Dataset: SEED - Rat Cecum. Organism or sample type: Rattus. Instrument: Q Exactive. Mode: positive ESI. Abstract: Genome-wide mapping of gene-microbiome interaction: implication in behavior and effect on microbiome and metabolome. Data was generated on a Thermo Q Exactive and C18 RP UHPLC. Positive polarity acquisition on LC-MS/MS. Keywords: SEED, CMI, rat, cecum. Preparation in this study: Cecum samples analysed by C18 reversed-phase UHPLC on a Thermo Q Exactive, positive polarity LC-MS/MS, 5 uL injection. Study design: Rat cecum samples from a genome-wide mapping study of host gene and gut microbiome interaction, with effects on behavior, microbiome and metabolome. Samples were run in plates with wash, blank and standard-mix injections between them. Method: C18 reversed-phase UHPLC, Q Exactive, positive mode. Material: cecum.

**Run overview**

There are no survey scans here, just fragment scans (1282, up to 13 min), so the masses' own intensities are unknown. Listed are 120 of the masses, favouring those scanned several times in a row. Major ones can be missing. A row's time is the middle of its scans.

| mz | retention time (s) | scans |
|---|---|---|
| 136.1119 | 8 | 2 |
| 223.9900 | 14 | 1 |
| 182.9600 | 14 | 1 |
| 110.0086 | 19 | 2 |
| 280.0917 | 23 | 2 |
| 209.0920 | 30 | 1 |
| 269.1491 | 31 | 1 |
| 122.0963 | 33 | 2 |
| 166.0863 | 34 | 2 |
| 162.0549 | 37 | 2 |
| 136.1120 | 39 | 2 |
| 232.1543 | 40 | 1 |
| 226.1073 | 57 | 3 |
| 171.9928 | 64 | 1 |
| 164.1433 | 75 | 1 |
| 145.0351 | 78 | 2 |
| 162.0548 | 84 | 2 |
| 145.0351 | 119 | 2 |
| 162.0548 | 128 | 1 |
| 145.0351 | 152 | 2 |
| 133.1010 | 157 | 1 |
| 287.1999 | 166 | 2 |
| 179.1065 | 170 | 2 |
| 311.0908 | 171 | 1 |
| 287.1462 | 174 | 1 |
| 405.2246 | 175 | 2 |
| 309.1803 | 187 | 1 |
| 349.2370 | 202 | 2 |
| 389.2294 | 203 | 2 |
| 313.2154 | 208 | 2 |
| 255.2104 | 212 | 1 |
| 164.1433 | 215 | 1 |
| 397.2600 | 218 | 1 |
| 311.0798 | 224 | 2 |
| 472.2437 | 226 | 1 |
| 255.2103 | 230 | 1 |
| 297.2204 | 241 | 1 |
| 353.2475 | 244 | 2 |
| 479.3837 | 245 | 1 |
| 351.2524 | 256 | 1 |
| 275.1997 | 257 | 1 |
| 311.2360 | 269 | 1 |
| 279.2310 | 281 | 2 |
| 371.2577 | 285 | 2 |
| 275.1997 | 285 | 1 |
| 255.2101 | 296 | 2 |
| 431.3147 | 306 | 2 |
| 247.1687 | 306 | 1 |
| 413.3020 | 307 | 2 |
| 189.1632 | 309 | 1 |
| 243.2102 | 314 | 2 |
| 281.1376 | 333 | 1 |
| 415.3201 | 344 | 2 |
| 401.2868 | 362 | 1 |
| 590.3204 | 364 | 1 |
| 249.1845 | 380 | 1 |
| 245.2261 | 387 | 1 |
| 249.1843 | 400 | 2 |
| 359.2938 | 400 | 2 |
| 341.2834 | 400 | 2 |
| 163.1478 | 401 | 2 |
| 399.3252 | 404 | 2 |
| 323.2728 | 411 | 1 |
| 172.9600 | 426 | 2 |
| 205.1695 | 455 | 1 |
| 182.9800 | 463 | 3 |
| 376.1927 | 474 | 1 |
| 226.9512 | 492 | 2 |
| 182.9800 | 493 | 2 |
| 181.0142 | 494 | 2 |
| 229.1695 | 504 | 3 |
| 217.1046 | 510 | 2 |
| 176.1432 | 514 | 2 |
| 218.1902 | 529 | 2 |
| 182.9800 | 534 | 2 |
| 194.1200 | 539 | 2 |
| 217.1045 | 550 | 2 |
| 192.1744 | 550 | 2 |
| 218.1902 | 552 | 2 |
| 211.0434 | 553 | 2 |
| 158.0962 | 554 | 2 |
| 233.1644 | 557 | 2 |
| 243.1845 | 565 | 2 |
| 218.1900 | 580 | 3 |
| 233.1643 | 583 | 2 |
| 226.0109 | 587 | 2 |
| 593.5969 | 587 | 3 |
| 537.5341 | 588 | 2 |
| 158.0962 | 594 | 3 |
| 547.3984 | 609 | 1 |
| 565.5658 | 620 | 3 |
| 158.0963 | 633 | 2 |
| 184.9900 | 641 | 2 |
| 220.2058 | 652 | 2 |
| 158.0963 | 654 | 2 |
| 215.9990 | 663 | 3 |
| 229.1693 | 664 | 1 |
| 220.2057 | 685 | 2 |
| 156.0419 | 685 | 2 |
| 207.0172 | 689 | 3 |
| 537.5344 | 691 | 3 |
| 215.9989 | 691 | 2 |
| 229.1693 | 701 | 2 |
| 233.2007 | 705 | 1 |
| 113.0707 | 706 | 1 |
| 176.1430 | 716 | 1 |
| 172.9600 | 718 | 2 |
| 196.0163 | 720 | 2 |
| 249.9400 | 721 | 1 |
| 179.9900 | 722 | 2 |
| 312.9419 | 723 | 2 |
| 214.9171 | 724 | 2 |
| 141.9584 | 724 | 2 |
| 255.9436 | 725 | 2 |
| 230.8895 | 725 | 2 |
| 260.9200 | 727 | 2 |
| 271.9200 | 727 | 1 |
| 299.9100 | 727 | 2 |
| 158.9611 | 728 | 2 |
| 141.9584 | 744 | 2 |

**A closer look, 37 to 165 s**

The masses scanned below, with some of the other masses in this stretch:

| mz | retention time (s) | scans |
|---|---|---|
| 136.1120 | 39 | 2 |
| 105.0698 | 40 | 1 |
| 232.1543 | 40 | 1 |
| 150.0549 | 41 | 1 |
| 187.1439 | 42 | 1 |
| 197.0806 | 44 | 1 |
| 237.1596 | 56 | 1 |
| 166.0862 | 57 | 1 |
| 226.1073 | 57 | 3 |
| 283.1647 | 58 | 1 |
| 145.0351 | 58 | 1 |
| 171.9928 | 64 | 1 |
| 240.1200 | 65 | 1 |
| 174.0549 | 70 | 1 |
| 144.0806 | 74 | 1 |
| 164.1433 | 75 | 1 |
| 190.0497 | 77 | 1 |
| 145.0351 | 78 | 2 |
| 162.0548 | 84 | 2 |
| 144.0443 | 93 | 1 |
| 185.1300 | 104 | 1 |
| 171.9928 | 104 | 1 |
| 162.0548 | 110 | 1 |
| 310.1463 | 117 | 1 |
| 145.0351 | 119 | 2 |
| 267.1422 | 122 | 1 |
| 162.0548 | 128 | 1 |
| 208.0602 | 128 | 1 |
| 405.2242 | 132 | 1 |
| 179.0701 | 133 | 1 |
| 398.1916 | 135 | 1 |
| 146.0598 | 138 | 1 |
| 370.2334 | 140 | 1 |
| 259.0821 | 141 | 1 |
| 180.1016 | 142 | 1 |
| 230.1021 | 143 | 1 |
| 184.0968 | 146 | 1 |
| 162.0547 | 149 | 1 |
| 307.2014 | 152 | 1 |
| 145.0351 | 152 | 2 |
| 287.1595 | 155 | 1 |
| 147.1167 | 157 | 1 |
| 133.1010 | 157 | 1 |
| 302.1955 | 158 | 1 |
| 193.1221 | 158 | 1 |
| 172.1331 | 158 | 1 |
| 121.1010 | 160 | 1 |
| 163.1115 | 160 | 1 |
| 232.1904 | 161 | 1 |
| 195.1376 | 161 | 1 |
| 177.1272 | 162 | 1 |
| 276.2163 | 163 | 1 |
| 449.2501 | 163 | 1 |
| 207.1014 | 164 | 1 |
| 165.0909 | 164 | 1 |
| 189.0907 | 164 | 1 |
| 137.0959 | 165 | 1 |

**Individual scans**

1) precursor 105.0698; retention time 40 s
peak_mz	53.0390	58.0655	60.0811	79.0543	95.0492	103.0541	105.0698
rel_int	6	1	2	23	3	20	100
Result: Ion formula C8H9+; adduct and structure open. (p = 1.00).
Peak formulas, by exact mass:
  53.0390: C4H5+
  79.0543: C6H7+
  105.0698: C8H9+ precursor

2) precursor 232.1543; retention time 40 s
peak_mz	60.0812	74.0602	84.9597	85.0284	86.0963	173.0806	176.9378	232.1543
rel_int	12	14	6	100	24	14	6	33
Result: CAR 4:0, C11H21NO4, [M+H]+; acylcarnitine by its class-specific fragments.
Peak formulas, by exact mass:
  60.0812: C3H10N+
  74.0602: C3H8NO+
  85.0284: C4H5O2+
  86.0963: C5H12N+
  173.0806: C8H13O4+
  232.1543: C11H22NO4+ precursor

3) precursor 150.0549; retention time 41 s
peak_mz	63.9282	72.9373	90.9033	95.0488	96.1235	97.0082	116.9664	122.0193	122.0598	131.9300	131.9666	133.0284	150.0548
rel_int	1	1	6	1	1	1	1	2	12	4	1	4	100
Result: Ion formula C8H8NO2+; adduct and structure open. (p = 1.00).
Peak formulas, by exact mass:
  95.0488: C6H7O+
  122.0598: C7H8NO+
  133.0284: C8H5O2+
  150.0548: C8H8NO2+ precursor

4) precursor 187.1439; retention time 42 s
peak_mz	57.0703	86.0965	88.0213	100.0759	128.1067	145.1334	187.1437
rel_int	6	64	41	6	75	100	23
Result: [M+H]+ of C9H18N2O2: N-(5-acetamidopentyl)acetamide, CC(=O)NCCCCCNC(C)=O. (p = 0.98). Likely class: Carboxylic acids and derivatives.
Peak formulas, by exact mass:
  57.0703: C4H9+
  86.0965: C5H12N+
  100.0759: C5H10NO+
  128.1067: C7H14NO+
  145.1334: C7H17N2O+
  187.1437: C9H19N2O2+ precursor
Candidates for C9H18N2O2 [M+H]+, with the chance of each:
  N-(5-acetamidopentyl)acetamide, CC(=O)NCCCCCNC(C)=O (98%)
  something else (2%)

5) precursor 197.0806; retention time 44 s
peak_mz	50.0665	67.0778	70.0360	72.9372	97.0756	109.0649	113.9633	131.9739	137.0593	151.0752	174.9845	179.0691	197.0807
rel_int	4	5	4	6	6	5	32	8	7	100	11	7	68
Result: Best ion formula, uncertain: C10H13O4+. (p = 0.80).
Peak formulas, by exact mass:
  109.0649: C7H9O+
  137.0593: C8H9O2+
  151.0752: C9H11O2+
  179.0691: C10H11O3+
  197.0807: C10H13O4+ precursor

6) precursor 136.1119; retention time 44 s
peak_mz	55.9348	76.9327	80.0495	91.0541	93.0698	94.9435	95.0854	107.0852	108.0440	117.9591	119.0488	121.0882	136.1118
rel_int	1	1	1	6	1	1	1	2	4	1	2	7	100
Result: Ion formula C9H14N+; adduct and structure open. (p = 1.00).
Peak formulas, by exact mass:
  80.0495: C5H6N+
  91.0541: C7H7+
  93.0698: C7H9+
  95.0854: C7H11+
  107.0852: C8H11+
  121.0882: C8H11N+•
  136.1118: C9H14N+ precursor

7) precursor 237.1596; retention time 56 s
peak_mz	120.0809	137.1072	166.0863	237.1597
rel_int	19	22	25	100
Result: Ion formula C13H21N2O2+; adduct and structure open. (p = 0.98).
Peak formulas, by exact mass:
  120.0809: C8H10N+
  137.1072: C8H13N2+
  166.0863: C9H12NO2+
  237.1597: C13H21N2O2+ precursor

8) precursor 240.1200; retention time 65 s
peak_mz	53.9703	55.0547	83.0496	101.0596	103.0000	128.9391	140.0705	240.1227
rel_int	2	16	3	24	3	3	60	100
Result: C12H18NO4+; most likely C12H17NO4 as [M+H]+. No structure assigned. (p = 0.75).
Peak formulas, by exact mass:
  55.0547: C4H7+
  83.0496: C5H7O+
  101.0596: C5H9O2+
  140.0705: C7H10NO2+
  240.1227: C12H18NO4+ precursor

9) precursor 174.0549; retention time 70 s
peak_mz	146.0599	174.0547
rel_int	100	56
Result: C10H8NO2+; most likely C10H7NO2 as [M+H]+. No structure assigned. (p = 0.99).
Peak formulas, by exact mass:
  146.0599: C9H8NO+
  174.0547: C10H8NO2+ precursor
Candidates for C10H7NO2 [M+H]+, with the chance of each:
  2-quinolinecarboxylic acid, O=C(O)c1ccc2ccccc2n1 (43%)
  something else (57%)

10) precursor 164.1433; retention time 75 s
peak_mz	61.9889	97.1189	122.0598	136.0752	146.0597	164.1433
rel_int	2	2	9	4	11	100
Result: Best ion formula, uncertain: C11H18N+. A better scan would help confirm this.

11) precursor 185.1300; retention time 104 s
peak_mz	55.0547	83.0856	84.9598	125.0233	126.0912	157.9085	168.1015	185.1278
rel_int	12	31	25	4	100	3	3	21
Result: C9H17N2O2+; most likely C9H16N2O2 as [M+H]+. No structure assigned. (p = 0.85).
Peak formulas, by exact mass:
  55.0547: C4H7+
  83.0856: C6H11+
  126.0912: C7H12NO+
  185.1278: C9H17N2O2+ precursor

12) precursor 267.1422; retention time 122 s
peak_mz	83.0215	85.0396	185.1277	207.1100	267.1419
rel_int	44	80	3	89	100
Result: By mass alone: 85.0396 C3H5N2O+. Candidate ion formulas, none certain: C10H20N4NaO3+, score 0.08.

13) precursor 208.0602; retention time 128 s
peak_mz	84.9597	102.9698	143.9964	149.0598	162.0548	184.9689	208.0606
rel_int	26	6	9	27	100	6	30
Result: Probably not a sample metabolite as such: calcium adduct ion, CaC4H14N3O4+. (p = 0.60)

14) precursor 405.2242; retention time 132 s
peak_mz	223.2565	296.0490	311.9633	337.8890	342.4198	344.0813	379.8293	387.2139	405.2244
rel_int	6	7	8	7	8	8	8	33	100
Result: Best ion formula, uncertain: C21H34NaO6+.

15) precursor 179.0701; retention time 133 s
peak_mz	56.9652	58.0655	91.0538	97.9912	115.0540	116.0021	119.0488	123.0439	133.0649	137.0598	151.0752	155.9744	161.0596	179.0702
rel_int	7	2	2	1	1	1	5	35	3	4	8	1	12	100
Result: C10H11O3+; most likely C10H10O3 as [M+H]+. No structure assigned. (p = 0.94).
Peak formulas, by exact mass:
  91.0538: C7H7+
  119.0488: C8H7O+
  123.0439: C7H7O2+
  133.0649: C9H9O+
  137.0598: C8H9O2+
  151.0752: C9H11O2+
  161.0596: C10H9O2+
  179.0702: C10H11O3+ precursor
Candidates for C10H10O3 [M+H]+, with the chance of each:
  5,6-dihydroxy-2-methyl-2,3-dihydroinden-1-one, CC1Cc2cc(O)c(O)cc2C1=O (18%)
  3-(3,4-dihydroxyphenyl)-2-methylprop-2-enal, CC(C=O)=Cc1ccc(O)c(O)c1 (4%)
  6,7-dihydroxy-3,4-dihydro-2H-naphthalen-1-one, O=C1CCCc2cc(O)c(O)cc21 (3%)
  something else (75%)

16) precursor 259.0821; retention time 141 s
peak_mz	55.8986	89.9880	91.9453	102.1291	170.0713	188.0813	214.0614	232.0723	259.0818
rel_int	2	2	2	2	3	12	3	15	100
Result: C12H11N4O3+; most likely C12H10N4O3 as [M+H]+. No structure assigned. (p = 0.96). Likely class: Pteridines and derivatives.
Peak formulas, by exact mass:
  170.0713: C10H8N3+
  188.0813: C10H10N3O+
  214.0614: C11H8N3O2+
  232.0723: C11H10N3O3+
  259.0818: C12H11N4O3+ precursor
Candidates for C12H10N4O3 [M+H]+, with the chance of each:
  8-methoxy-7-methyl-1H-benzo[g]pteridine-2,4-dione, COc1cc2nc3[nH]c(=O)[nH]c(=O)c3nc2cc1C (9%)
  11-hydroxylumichrome, Cc1cc2nc3[nH]c(=O)[nH]c(=O)c3nc2cc1CO (7%)
  something else (84%)

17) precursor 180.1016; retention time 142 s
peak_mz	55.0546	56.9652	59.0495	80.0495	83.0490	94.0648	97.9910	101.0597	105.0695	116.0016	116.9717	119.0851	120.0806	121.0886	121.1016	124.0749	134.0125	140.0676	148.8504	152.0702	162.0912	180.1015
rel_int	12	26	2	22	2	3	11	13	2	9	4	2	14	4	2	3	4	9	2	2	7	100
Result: Ion formula C10H14NO2+; adduct and structure open. (p = 1.00).
Peak formulas, by exact mass:
  55.0546: C4H7+
  59.0495: C3H7O+
  80.0495: C5H6N+
  83.0490: C5H7O+
  94.0648: C6H8N+
  101.0597: C5H9O2+
  105.0695: C8H9+
  119.0851: C9H11+
  120.0806: C8H10N+
  121.0886: C8H11N+•
  121.1016: C9H13+
  124.0749: C7H10NO+
  152.0702: C8H10NO2+
  162.0912: C10H12NO+
  180.1015: C10H14NO2+ precursor
Candidates for C10H14NO2 [M]+, with the chance of each:
  carboxybutylpyridinium, O=C(O)CCCC[n+]1ccccc1 (29%)
  something else (71%)

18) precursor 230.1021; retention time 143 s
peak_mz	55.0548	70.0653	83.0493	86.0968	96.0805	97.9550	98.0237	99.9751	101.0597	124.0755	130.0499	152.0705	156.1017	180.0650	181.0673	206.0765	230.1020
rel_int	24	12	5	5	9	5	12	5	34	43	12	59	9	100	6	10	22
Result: Best ion formula, uncertain: C10H16NO5+. (p = 0.66).
Peak formulas, by exact mass:
  55.0548: C4H7+
  70.0653: C4H8N+
  83.0493: C5H7O+
  86.0968: C5H12N+
  96.0805: C6H10N+
  98.0237: C4H4NO2+
  101.0597: C5H9O2+
  124.0755: C7H10NO+
  130.0499: C5H8NO3+
  152.0705: C8H10NO2+
  156.1017: C8H14NO2+
  180.0650: C9H10NO3+
  230.1020: C10H16NO5+ precursor
Candidates for C10H15NO5 [M+H]+, with the chance of each:
  COC(=O)C=CC(=O)NC(C(=O)O)C(C)C (16%)
  something else (84%)

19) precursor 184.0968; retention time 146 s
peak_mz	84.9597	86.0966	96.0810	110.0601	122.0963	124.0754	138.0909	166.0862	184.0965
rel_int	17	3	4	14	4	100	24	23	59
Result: Ion formula C9H14NO3+; adduct and structure open. (p = 1.00).
Peak formulas, by exact mass:
  110.0601: C6H8NO+
  122.0963: C8H12N+
  124.0754: C7H10NO+
  138.0909: C8H12NO+
  166.0862: C9H12NO2+
  184.0965: C9H14NO3+ precursor

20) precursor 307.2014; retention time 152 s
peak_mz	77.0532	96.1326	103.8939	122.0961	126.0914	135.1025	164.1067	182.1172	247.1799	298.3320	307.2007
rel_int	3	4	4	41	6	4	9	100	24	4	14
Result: Best ion formula, uncertain: C17H27N2O3+. (p = 0.51).
Peak formulas, by exact mass:
  122.0961: C8H12N+
  126.0914: C7H12NO+
  164.1067: C10H14NO+
  182.1172: C10H16NO2+
  247.1799: C15H23N2O+
  307.2007: C17H27N2O3+ precursor

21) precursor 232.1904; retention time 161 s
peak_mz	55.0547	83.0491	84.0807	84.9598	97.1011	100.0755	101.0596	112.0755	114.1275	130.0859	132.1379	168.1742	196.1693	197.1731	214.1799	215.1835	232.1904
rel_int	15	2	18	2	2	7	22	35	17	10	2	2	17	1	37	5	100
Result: C12H26NO3+; most likely C12H25NO3 as [M+H]+. No structure assigned. (p = 0.99).
Peak formulas, by exact mass:
  55.0547: C4H7+
  83.0491: C5H7O+
  84.0807: C5H10N+
  97.1011: C7H13+
  100.0755: C5H10NO+
  101.0596: C5H9O2+
  112.0755: C6H10NO+
  114.1275: C7H16N+
  130.0859: C6H12NO2+
  132.1379: C7H18NO+
  168.1742: C11H22N+
  196.1693: C12H22NO+
  214.1799: C12H24NO2+
  232.1904: C12H26NO3+ precursor

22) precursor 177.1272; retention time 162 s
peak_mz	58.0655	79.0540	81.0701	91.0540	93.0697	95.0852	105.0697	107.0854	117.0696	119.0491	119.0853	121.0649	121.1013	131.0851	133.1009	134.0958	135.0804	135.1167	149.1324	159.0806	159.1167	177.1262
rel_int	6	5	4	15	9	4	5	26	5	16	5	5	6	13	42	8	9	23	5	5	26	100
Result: Ion formula C12H17O+; adduct and structure open. (p = 1.00).
Peak formulas, by exact mass:
  79.0540: C6H7+
  81.0701: C6H9+
  91.0540: C7H7+
  93.0697: C7H9+
  95.0852: C7H11+
  105.0697: C8H9+
  107.0854: C8H11+
  117.0696: C9H9+
  119.0491: C8H7O+
  119.0853: C9H11+
  121.0649: C8H9O+
  121.1013: C9H13+
  131.0851: C10H11+
  133.1009: C10H13+
  135.0804: C9H11O+
  135.1167: C10H15+
  149.1324: C11H17+
  159.1167: C12H15+
  177.1262: C12H17O+ precursor

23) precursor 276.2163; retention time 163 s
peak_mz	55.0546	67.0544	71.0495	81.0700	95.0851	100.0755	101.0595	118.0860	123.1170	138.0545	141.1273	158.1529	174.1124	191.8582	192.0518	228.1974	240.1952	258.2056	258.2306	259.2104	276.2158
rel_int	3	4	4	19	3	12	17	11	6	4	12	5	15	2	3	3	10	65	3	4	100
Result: C14H30NO4+; most likely C14H29NO4 as [M+H]+. No structure assigned. (p = 0.84).
Peak formulas, by exact mass:
  55.0546: C4H7+
  67.0544: C5H7+
  71.0495: C4H7O+
  81.0700: C6H9+
  95.0851: C7H11+
  100.0755: C5H10NO+
  101.0595: C5H9O2+
  118.0860: C5H12NO2+
  123.1170: C9H15+
  141.1273: C9H17O+
  158.1529: C9H20NO+
  174.1124: C8H16NO3+
  240.1952: C14H26NO2+
  258.2056: C14H28NO3+
  276.2158: C14H30NO4+ precursor

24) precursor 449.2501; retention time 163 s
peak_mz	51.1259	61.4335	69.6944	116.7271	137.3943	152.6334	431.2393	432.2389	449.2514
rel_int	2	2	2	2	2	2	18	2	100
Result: C23H38NaO7+; most likely C23H38O7 as [M+Na]+. No structure assigned. (p = 0.70).
Peak formulas, by exact mass:
  431.2393: C23H36NaO6+
  449.2514: C23H38NaO7+ precursor

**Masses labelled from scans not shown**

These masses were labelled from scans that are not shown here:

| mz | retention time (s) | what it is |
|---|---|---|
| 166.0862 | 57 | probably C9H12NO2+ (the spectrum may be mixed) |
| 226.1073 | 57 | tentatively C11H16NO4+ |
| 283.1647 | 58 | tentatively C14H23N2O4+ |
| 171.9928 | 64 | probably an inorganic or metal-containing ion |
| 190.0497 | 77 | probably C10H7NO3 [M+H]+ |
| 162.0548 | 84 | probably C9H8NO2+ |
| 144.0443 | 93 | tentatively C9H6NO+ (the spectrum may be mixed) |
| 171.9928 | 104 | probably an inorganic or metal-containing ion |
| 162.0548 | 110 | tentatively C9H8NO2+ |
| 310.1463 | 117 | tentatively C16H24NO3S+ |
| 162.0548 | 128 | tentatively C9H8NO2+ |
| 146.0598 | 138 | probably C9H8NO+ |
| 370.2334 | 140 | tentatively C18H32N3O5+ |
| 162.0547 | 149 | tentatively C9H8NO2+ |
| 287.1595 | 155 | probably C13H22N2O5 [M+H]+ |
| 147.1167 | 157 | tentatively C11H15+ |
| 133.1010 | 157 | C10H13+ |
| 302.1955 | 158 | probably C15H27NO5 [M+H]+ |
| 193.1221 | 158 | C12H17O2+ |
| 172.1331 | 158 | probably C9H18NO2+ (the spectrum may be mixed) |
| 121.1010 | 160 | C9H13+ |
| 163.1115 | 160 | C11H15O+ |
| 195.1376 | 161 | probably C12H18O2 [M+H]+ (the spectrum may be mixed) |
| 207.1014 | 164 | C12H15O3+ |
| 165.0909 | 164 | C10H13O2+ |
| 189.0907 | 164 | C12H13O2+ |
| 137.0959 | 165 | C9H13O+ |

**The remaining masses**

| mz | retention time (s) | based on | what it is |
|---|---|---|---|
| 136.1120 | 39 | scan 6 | C9H14N+ |
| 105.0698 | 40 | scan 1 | C8H9+ |
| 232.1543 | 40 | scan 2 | CAR 4:0, C11H21NO4 [M+H]+ |
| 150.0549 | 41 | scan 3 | C8H8NO2+ |
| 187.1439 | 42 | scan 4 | N-(5-acetamidopentyl)acetamide, C9H18N2O2 [M+H]+ |
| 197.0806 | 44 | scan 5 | tentatively C10H13O4+ |
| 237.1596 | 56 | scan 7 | C13H21N2O2+ |
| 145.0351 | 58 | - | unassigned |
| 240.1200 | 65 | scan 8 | probably C12H17NO4 [M+H]+ |
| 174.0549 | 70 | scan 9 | probably C10H7NO2 [M+H]+ |
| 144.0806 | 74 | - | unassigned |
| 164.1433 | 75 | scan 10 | tentatively C11H18N+ |
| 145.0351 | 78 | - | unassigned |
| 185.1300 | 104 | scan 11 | probably C9H16N2O2 [M+H]+ |
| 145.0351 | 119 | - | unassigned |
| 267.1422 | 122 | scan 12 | unassigned |
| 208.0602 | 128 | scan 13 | probably a calcium adduct ion |
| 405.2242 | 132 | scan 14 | tentatively C21H34NaO6+ |
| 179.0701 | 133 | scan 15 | probably C10H10O3 [M+H]+ |
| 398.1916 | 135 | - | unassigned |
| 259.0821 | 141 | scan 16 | probably C12H10N4O3 [M+H]+ |
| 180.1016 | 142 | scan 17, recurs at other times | C10H14NO2+ (perhaps background, or a peak's tail) |
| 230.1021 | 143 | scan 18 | tentatively C10H16NO5+ |
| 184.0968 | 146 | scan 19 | C9H14NO3+ |
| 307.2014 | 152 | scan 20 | tentatively C17H27N2O3+ |
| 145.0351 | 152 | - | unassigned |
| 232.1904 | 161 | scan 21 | probably C12H25NO3 [M+H]+ |
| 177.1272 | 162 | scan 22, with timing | probably [M+H-H2O]+ of the molecule that gives 195.1376 (C12H18O2) |
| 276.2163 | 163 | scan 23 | probably C14H29NO4 [M+H]+ |
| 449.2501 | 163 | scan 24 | probably C23H38O7 [M+Na]+ |

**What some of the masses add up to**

- At 161 s, 2 masses probably come from one molecule, C12H18O2: 195.1376 [M+H]+ and 177.1272 [M+H-H2O]+.